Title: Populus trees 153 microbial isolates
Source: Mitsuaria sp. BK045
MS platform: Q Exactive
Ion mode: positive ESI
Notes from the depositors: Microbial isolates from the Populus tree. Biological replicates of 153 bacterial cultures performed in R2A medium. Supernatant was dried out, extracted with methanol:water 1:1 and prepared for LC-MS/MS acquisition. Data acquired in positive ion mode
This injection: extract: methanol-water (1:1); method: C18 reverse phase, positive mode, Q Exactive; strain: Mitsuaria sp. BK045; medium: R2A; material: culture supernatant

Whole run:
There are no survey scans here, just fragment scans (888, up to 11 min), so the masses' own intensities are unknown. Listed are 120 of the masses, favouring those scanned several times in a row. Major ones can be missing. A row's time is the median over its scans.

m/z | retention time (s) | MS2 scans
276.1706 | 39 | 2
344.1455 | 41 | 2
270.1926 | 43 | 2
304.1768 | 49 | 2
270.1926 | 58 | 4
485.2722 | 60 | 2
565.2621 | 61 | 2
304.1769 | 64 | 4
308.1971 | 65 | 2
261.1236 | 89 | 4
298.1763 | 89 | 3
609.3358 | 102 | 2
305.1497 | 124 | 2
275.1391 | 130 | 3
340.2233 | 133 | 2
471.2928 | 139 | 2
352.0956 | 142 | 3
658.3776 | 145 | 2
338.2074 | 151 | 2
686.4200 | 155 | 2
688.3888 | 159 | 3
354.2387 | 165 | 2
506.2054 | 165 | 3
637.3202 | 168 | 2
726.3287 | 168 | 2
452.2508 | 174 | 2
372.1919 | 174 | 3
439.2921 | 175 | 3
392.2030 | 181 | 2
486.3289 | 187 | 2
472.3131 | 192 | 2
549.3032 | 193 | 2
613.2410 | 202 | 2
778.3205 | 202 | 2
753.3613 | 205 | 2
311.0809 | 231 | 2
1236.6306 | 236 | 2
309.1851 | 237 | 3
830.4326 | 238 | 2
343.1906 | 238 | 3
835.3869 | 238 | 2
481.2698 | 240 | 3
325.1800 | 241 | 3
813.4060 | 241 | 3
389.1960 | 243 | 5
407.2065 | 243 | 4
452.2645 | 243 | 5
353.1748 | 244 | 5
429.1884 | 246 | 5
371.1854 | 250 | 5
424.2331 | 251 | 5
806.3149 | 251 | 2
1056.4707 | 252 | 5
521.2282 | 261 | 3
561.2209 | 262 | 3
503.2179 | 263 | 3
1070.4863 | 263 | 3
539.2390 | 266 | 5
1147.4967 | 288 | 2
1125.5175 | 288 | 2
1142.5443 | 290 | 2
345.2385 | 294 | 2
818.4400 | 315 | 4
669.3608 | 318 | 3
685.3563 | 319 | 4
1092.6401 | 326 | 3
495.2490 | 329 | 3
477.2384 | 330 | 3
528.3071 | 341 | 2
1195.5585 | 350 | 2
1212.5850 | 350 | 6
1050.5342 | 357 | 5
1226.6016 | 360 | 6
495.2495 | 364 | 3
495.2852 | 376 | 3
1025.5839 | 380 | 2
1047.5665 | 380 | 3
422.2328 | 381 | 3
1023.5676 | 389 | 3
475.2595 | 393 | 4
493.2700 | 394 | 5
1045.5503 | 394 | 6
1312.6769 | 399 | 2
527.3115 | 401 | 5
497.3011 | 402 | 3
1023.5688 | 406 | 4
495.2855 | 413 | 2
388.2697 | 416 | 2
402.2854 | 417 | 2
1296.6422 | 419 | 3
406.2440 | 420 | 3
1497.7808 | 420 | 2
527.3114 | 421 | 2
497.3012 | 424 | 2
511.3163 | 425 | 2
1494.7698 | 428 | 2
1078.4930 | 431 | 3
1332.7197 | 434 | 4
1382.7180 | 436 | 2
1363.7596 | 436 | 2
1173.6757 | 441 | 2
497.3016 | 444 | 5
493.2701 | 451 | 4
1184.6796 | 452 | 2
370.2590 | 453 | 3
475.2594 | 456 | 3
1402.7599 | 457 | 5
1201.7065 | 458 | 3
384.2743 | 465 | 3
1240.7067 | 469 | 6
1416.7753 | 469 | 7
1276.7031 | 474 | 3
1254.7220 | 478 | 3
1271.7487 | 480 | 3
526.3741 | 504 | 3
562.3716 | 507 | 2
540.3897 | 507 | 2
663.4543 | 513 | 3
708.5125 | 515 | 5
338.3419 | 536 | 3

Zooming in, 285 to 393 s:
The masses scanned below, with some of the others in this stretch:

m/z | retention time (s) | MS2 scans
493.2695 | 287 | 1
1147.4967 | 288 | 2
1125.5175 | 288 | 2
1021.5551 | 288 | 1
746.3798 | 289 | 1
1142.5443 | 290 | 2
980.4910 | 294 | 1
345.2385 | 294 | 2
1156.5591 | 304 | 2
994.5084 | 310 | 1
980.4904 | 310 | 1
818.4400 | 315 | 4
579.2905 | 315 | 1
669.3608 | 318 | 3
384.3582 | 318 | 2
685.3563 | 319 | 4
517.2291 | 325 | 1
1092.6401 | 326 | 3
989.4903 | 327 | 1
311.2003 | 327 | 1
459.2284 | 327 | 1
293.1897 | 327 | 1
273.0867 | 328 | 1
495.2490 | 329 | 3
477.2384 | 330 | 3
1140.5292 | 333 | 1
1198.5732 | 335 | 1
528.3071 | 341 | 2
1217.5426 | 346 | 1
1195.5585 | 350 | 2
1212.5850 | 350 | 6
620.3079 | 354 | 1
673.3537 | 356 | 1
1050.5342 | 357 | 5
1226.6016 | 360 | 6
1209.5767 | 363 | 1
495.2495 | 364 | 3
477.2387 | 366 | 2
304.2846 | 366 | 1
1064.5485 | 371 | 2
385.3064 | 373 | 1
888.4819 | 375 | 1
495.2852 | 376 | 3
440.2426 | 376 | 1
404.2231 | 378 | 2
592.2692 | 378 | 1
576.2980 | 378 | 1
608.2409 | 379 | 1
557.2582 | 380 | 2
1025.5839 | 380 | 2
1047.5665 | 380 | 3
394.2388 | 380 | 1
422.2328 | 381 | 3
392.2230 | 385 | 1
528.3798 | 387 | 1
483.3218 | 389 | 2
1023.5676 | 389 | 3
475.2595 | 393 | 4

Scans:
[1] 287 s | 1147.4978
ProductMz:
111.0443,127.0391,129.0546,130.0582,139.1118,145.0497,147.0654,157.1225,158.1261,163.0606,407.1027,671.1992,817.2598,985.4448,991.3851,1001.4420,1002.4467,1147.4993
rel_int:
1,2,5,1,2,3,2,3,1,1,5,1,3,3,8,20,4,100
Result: Neutral losses: C6H10O4 to 1001.4420, C6H10O5 to 985.4448. Small ions: 157.1225 C9H17O2+, 147.0654 C6H11O4+, 145.0497 C6H9O4+, 139.1118 C9H15O+, 129.0546 C6H9O3+, 127.0391 C6H7O3+, 111.0443 C6H7O2+.

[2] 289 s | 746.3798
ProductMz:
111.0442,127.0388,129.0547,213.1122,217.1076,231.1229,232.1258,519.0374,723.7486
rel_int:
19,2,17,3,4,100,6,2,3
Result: Ranked ion formulas (unconfirmed): C32H60NO18+, score 0.55; C45H52N3O7+, score 0.09. Top candidate: [M+NH4]+ of C32H56O18. Assuming C32H60NO18+: peaks explained: 231.1229 C11H19O5+, 129.0547 C6H9O3+, 111.0442 C6H7O2+.

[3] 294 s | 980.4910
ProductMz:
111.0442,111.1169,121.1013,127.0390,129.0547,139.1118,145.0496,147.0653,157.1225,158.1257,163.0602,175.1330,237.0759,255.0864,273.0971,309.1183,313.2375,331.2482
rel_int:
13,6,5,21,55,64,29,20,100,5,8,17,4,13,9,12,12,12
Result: Small ions: 163.0602 C6H11O5+, 157.1225 C9H17O2+, 147.0653 C6H11O4+, 145.0496 C6H9O4+, 139.1118 C9H15O+, 129.0547 C6H9O3+, 127.0390 C6H7O3+, 111.1169 C8H15+, 111.0442 C6H7O2+.

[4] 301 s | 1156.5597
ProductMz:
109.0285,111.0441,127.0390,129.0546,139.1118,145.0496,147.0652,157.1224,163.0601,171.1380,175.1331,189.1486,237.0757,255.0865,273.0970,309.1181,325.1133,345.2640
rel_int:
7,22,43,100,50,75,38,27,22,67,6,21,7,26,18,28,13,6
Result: Small ions: 171.1380 C10H19O2+, 157.1224 C9H17O2+, 145.0496 C6H9O4+, 139.1118 C9H15O+, 129.0546 C6H9O3+, 127.0390 C6H7O3+, 111.0441 C6H7O2+, 109.0285 C6H5O2+.

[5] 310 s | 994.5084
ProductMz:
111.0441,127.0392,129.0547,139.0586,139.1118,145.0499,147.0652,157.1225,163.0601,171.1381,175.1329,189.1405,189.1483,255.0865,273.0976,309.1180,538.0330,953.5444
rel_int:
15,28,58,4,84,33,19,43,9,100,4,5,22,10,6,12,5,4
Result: Small ions: 171.1381 C10H19O2+, 157.1225 C9H17O2+, 145.0499 C6H9O4+, 139.1118 C9H15O+, 129.0547 C6H9O3+, 127.0392 C6H7O3+, 111.0441 C6H7O2+.

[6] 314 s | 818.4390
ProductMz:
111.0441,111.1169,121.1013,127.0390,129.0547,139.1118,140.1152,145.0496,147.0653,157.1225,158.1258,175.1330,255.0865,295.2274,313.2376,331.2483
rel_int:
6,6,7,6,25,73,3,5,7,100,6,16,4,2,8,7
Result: Small ions: 157.1225 C9H17O2+, 147.0653 C6H11O4+, 145.0496 C6H9O4+, 139.1118 C9H15O+, 129.0547 C6H9O3+, 127.0390 C6H7O3+, 121.1013 C9H13+, 111.1169 C8H15+, 111.0441 C6H7O2+.

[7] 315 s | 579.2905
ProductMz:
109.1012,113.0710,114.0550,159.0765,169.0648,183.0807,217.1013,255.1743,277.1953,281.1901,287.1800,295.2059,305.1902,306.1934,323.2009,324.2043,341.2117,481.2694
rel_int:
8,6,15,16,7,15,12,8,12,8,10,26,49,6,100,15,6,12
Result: Small ions: 159.0765 C6H11N2O3+, 114.0550 C5H8NO2+, 113.0710 C5H9N2O+, 109.1012 C8H13+. Ranked ion formulas (unconfirmed): C29H43N2O10+, score 0.16.

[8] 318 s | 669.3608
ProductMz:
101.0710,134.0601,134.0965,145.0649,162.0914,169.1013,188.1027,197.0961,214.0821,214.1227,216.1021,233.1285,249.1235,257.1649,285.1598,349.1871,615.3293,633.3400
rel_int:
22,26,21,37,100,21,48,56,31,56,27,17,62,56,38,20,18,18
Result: Neutral losses: 2 H2O to 633.3400, 3 H2O to 615.3293. Small ions: 169.1013 C13H13+, 134.0965 C9H12N+, 101.0710 C4H9N2O+.

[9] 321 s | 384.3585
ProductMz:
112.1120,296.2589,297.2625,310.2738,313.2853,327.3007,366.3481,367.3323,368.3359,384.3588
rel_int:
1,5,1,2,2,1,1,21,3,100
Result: C22H46N3O2+; most likely C22H45N3O2 as [M+H]+. No structure assigned.
Peaks:
- 384.3588: C22H46N3O2+ precursor
- 367.3323: C22H43N2O2+ loss of NH3
- 327.3007: C19H39N2O2+ loss of C3H7N
- 313.2853: C18H37N2O2+ loss of C4H9N
- 310.2738: C19H36NO2+ loss of C3H10N2
- 296.2589: C18H34NO2+ loss of C4H12N2

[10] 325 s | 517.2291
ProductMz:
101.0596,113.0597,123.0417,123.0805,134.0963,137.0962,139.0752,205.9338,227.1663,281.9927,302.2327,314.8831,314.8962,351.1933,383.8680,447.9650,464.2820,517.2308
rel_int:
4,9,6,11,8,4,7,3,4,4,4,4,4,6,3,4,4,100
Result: Ion formula probably C28H34N2NaO6+. Another ion of the same compound would help confirm this.
Peaks:
- 517.2308: C28H34N2NaO6+ precursor
- 351.1933: C21H28NaO3+
- 227.1663: C16H21N+•
- 139.0752: C8H11O2+
- 137.0962: C9H13O+
- 134.0963: C9H12N+
- 123.0805: C8H11O+
- 123.0417: C5H8NaO2+
- 113.0597: C6H9O2+
- 101.0596: C5H9O2+

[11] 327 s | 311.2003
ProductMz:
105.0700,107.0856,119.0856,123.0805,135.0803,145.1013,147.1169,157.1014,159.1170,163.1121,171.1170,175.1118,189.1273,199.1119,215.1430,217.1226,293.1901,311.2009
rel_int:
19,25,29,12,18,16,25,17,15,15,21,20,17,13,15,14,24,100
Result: The ion is C21H27O2+.
Peaks:
- 311.2009: C21H27O2+ precursor
- 293.1901: C21H25O+ loss of H2O
- 217.1226: C14H17O2+ loss of C7H10
- 215.1430: C15H19O+ loss of C6H8O
- 199.1119: C14H15O+
- 189.1273: C13H17O+
- 175.1118: C12H15O+
- 171.1170: C13H15+
- 163.1121: C11H15O+
- 159.1170: C12H15+
- 157.1014: C12H13+
- 147.1169: C11H15+
- 145.1013: C11H13+
- 135.0803: C9H11O+
- 123.0805: C8H11O+
- 119.0856: C9H11+
- 107.0856: C8H11+
- 105.0700: C8H9+

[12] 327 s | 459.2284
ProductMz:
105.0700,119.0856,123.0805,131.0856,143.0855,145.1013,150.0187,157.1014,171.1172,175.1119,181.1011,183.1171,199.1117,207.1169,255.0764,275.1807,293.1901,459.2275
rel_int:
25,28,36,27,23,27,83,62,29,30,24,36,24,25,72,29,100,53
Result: Ranked ion formulas (unconfirmed): C28H31N2O4+, score 0.63. Top candidate: [M+H]+ of C28H30N2O4. Assuming C28H31N2O4+: peaks explained: 293.1901 C21H25O+, 275.1807 C21H23+, 255.0764 C14H11N2O3+, 207.1169 C16H15+, 199.1117 C14H15O+, 183.1171 C14H15+, 181.1011 C14H13+, 175.1119 C12H15O+, 171.1172 C13H15+, 157.1014 C12H13+, 150.0187 C7H4NO3+, 145.1013 C11H13+, 143.0855 C11H11+, 131.0856 C10H11+, 123.0805 C8H11O+, 119.0856 C9H11+, 105.0700 C8H9+.

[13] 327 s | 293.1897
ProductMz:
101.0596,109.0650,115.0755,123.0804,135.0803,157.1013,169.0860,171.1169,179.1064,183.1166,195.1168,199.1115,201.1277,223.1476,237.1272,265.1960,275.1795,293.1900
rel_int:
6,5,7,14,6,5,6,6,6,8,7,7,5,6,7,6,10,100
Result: Ion formula probably C21H25O+.
Peaks:
- 293.1900: C21H25O+ precursor
- 275.1795: C21H23+ loss of H2O
- 265.1960: C20H25+ loss of CO
- 237.1272: C17H17O+ loss of C4H8
- 223.1476: C17H19+ loss of C4H6O
- 201.1277: C14H17O+ loss of C7H8
- 199.1115: C14H15O+ loss of C7H10
- 195.1168: C15H15+ loss of C6H10O
- 183.1166: C14H15+
- 171.1169: C13H15+
- 157.1013: C12H13+
- 135.0803: C9H11O+
- 123.0804: C8H11O+
- 109.0650: C7H9O+

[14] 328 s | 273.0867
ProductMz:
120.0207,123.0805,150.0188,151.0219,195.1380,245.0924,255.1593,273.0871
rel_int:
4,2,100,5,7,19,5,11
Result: C14H13N2O4+; most likely C14H12N2O4 as [M+H]+. No structure assigned.
Peaks:
- 273.0871: C14H13N2O4+ precursor
- 245.0924: C13H13N2O3+ loss of CO
- 150.0188: C7H4NO3+

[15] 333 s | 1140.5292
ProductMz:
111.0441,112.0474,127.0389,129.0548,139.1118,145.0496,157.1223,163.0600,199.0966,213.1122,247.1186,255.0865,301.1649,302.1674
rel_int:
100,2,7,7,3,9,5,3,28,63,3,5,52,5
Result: Small ions: 145.0496 C6H9O4+, 129.0548 C6H9O3+, 127.0389 C6H7O3+, 111.0441 C6H7O2+.

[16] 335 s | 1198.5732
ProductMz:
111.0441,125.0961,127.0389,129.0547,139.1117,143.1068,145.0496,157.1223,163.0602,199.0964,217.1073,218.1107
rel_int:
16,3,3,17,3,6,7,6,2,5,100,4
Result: Small ions: 157.1223 C9H17O2+, 145.0496 C6H9O4+, 143.1068 C8H15O2+, 129.0547 C6H9O3+, 111.0441 C6H7O2+.

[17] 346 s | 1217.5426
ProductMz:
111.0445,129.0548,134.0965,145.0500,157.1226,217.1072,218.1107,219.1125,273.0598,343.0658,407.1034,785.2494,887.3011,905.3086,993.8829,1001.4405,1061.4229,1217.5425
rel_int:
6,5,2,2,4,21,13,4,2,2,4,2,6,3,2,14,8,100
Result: Small ions: 157.1226 C9H17O2+, 145.0500 C6H9O4+, 134.0965 C9H12N+, 129.0548 C6H9O3+, 111.0445 C6H7O2+.

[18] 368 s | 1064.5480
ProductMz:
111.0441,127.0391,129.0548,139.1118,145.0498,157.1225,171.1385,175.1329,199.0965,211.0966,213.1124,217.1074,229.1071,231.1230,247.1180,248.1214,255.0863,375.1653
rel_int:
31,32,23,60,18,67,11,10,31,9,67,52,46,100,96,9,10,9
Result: Small ions: 171.1385 C10H19O2+, 157.1225 C9H17O2+, 145.0498 C6H9O4+, 139.1118 C9H15O+, 129.0548 C6H9O3+, 127.0391 C6H7O3+, 111.0441 C6H7O2+.

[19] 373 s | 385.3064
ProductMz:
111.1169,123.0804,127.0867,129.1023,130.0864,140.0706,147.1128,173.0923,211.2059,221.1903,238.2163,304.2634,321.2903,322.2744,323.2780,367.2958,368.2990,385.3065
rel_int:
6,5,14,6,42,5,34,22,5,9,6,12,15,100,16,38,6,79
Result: C21H41N2O4+; most likely C21H40N2O4 as [M+H]+. No structure assigned.
Peaks:
- 385.3065: C21H41N2O4+ precursor
- 367.2958: C21H39N2O3+ loss of H2O
- 322.2744: C20H36NO2+ loss of CH5NO2
- 321.2903: C20H37N2O+ loss of CH2O2 + H2O
- 304.2634: C20H34NO+
- 238.2163: C15H28NO+
- 221.1903: C15H25O+
- 211.2059: C14H27O+
- 173.0923: C7H13N2O3+
- 147.1128: C6H15N2O2+
- 140.0706: C7H10NO2+
- 130.0864: C6H12NO2+
- 129.1023: C6H13N2O+
- 127.0867: C6H11N2O+
- 123.0804: C8H11O+
- 111.1169: C8H15+

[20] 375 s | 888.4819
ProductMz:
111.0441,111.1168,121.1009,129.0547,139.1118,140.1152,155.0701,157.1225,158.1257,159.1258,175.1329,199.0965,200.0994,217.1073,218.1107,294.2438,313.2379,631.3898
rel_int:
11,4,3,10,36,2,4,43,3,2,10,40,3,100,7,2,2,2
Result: Small ions: 157.1225 C9H17O2+, 139.1118 C9H15O+, 129.0547 C6H9O3+, 111.0441 C6H7O2+.

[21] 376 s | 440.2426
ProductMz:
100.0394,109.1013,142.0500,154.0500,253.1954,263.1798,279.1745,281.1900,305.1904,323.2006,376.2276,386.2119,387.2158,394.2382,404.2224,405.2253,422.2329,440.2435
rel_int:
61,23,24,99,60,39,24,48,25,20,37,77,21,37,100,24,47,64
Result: Ion formula probably C26H34NO5+.
Peaks:
- 440.2435: C26H34NO5+ precursor
- 422.2329: C26H32NO4+ loss of H2O
- 404.2224: C26H30NO3+ loss of 2 H2O
- 394.2382: C25H32NO3+ loss of CH2O2
- 386.2119: C26H28NO2+ loss of 3 H2O
- 376.2276: C25H30NO2+ loss of CH2O2 + H2O
- 323.2006: C22H27O2+
- 305.1904: C22H25O+
- 281.1900: C20H25O+
- 279.1745: C20H23O+
- 263.1798: C20H23+
- 253.1954: C19H25+
- 154.0500: C7H8NO3+
- 142.0500: C6H8NO3+
- 109.1013: C8H13+
- 100.0394: C4H6NO2+

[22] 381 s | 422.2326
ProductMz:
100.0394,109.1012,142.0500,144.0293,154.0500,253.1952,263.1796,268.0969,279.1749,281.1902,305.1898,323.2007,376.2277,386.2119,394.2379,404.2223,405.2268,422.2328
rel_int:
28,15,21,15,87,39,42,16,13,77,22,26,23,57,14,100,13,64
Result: The ion is C26H32NO4+.
Peaks:
- 422.2328: C26H32NO4+ precursor
- 404.2223: C26H30NO3+ loss of H2O
- 394.2379: C25H32NO3+ loss of CO
- 386.2119: C26H28NO2+ loss of 2 H2O
- 376.2277: C25H30NO2+ loss of CH2O2
- 323.2007: C22H27O2+ loss of C4H5NO2
- 305.1898: C22H25O+
- 281.1902: C20H25O+
- 279.1749: C20H23O+
- 268.0969: C16H14NO3+
- 263.1796: C20H23+
- 253.1952: C19H25+
- 154.0500: C7H8NO3+
- 144.0293: C5H6NO4+
- 142.0500: C6H8NO3+
- 109.1012: C8H13+
- 100.0394: C4H6NO2+

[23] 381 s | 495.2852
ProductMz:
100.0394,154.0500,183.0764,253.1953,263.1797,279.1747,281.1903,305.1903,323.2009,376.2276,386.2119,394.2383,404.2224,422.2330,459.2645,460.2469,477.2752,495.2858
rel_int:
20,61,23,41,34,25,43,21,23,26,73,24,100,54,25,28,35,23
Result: The ion is C29H39N2O5+.
Peaks:
- 495.2858: C29H39N2O5+ precursor
- 477.2752: C29H37N2O4+ loss of H2O
- 460.2469: C29H34NO4+ loss of H2O + NH3
- 459.2645: C29H35N2O3+ loss of 2 H2O
- 422.2330: C26H32NO4+ loss of C3H7NO
- 404.2224: C26H30NO3+ loss of C3H9NO2
- 394.2383: C25H32NO3+
- 386.2119: C26H28NO2+
- 376.2276: C25H30NO2+
- 323.2009: C22H27O2+
- 305.1903: C22H25O+
- 281.1903: C20H25O+
- 279.1747: C20H23O+
- 263.1797: C20H23+
- 253.1953: C19H25+
- 183.0764: C8H11N2O3+
- 154.0500: C7H8NO3+
- 100.0394: C4H6NO2+

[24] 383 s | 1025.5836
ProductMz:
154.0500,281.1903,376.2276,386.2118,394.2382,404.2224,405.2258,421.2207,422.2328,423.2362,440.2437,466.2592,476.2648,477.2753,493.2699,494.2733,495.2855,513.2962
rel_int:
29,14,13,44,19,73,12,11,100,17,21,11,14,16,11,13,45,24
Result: The ion is C58H81N4O12+.
Peaks:
- 513.2962: C29H41N2O6+
- 495.2855: C29H39N2O5+
- 493.2699: C29H37N2O5+
- 476.2648: C26H38NO7+
- 466.2592: C28H36NO5+
- 440.2437: C26H34NO5+
- 422.2328: C26H32NO4+
- 421.2207: C21H31N3O6+•
- 404.2224: C26H30NO3+
- 394.2382: C25H32NO3+
- 386.2118: C26H28NO2+
- 376.2276: C25H30NO2+
- 281.1903: C20H25O+
- 154.0500: C7H8NO3+

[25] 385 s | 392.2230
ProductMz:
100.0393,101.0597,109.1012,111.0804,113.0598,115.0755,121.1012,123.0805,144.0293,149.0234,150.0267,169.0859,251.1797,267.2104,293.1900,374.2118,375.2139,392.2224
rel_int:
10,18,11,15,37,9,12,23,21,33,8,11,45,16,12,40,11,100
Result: Level 4: C25H30NO3+.
Peaks:
- 392.2224: C25H30NO3+ precursor
- 374.2118: C25H28NO2+ loss of H2O
- 293.1900: C21H25O+ loss of C4H5NO2
- 267.2104: C20H27+
- 251.1797: C19H23+
- 169.0859: C9H13O3+
- 149.0234: C8H5O3+
- 123.0805: C8H11O+
- 121.1012: C9H13+
- 115.0755: C6H11O2+
- 113.0598: C6H9O2+
- 111.0804: C7H11O+
- 109.1012: C8H13+
- 101.0597: C5H9O2+
- 100.0393: C4H6NO2+

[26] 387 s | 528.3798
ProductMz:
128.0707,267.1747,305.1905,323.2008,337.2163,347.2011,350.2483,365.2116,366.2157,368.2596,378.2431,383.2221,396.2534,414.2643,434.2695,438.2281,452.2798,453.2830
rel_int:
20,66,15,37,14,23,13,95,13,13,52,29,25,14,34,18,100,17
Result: Small ions: 128.0707 C6H10NO2+.

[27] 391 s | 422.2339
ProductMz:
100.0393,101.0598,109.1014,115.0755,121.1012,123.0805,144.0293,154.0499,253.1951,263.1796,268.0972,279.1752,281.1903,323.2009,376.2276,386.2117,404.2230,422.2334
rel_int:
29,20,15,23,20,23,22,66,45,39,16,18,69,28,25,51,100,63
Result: The ion is C26H32NO4+.
Peaks:
- 422.2334: C26H32NO4+ precursor
- 404.2230: C26H30NO3+ loss of H2O
- 386.2117: C26H28NO2+ loss of 2 H2O
- 376.2276: C25H30NO2+ loss of CH2O2
- 323.2009: C22H27O2+ loss of C4H5NO2
- 281.1903: C20H25O+
- 279.1752: C20H23O+
- 268.0972: C16H14NO3+
- 263.1796: C20H23+
- 253.1951: C19H25+
- 154.0499: C7H8NO3+
- 144.0293: C5H6NO4+
- 123.0805: C8H11O+
- 121.1012: C9H13+
- 115.0755: C6H11O2+
- 109.1014: C8H13+
- 101.0598: C5H9O2+
- 100.0393: C4H6NO2+

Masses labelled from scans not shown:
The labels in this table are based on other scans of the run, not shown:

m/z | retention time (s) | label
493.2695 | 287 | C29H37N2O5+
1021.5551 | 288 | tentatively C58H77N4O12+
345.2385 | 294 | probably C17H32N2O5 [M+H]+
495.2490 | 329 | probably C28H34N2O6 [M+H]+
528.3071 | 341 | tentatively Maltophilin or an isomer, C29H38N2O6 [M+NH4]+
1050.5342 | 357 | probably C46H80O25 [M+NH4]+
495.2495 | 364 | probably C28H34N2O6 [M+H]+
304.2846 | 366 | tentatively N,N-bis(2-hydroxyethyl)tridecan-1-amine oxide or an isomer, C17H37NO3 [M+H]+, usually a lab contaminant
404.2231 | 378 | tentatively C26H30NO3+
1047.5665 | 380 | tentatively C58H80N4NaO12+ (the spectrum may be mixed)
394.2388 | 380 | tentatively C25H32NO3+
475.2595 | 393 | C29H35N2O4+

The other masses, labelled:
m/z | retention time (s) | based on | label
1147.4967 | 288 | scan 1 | unlabelled
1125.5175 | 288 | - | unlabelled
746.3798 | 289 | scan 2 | unlabelled
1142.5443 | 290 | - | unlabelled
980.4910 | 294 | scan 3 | unlabelled
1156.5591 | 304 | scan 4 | unlabelled
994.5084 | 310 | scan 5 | unlabelled
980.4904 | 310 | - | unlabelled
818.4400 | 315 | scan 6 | unlabelled
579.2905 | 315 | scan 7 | unlabelled
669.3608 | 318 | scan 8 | unlabelled
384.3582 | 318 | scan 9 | probably C22H45N3O2 [M+H]+
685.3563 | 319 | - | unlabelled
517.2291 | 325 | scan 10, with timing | probably [M+Na]+ of the molecule that gives 495.2490 (C28H34N2O6)
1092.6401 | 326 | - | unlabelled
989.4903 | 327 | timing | probably [2M+H]+ of the molecule that gives 495.2490 (C28H34N2O6)
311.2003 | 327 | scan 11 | C21H27O2+
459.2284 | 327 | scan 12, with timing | probably [M+H-2H2O]+ of the molecule that gives 495.2490 (C28H34N2O6)
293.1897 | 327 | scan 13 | tentatively C21H25O+
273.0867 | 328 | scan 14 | probably C14H12N2O4 [M+H]+
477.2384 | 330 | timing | probably [M+H-H2O]+ of the molecule that gives 495.2490 (C28H34N2O6)
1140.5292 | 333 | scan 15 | unlabelled
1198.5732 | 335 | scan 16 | unlabelled
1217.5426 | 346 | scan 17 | unlabelled
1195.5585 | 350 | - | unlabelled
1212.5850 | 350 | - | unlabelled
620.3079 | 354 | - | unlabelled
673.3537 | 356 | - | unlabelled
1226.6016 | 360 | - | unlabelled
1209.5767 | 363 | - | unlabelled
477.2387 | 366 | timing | probably [M+H-H2O]+ of the molecule that gives 495.2495 (C28H34N2O6)
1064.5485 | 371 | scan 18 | unlabelled
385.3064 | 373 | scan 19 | probably C21H40N2O4 [M+H]+
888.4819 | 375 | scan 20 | unlabelled
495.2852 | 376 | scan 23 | C29H39N2O5+
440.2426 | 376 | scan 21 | tentatively C26H34NO5+
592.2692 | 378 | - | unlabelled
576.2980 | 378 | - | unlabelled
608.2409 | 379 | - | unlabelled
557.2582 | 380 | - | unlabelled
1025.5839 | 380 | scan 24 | C58H81N4O12+
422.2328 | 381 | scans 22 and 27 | C26H32NO4+
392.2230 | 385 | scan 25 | C25H30NO3+
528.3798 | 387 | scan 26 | unlabelled
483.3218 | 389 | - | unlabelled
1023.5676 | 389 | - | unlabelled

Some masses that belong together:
- At 329 s, 5 masses probably come from one molecule, C28H34N2O6: 495.2490 [M+H]+, 517.2291 [M+Na]+, 477.2384 [M+H-H2O]+, 459.2284 [M+H-2H2O]+ and 989.4903 [2M+H]+.
- At 364 s, 2 masses probably come from one molecule, C28H34N2O6: 495.2495 [M+H]+ and 477.2387 [M+H-H2O]+.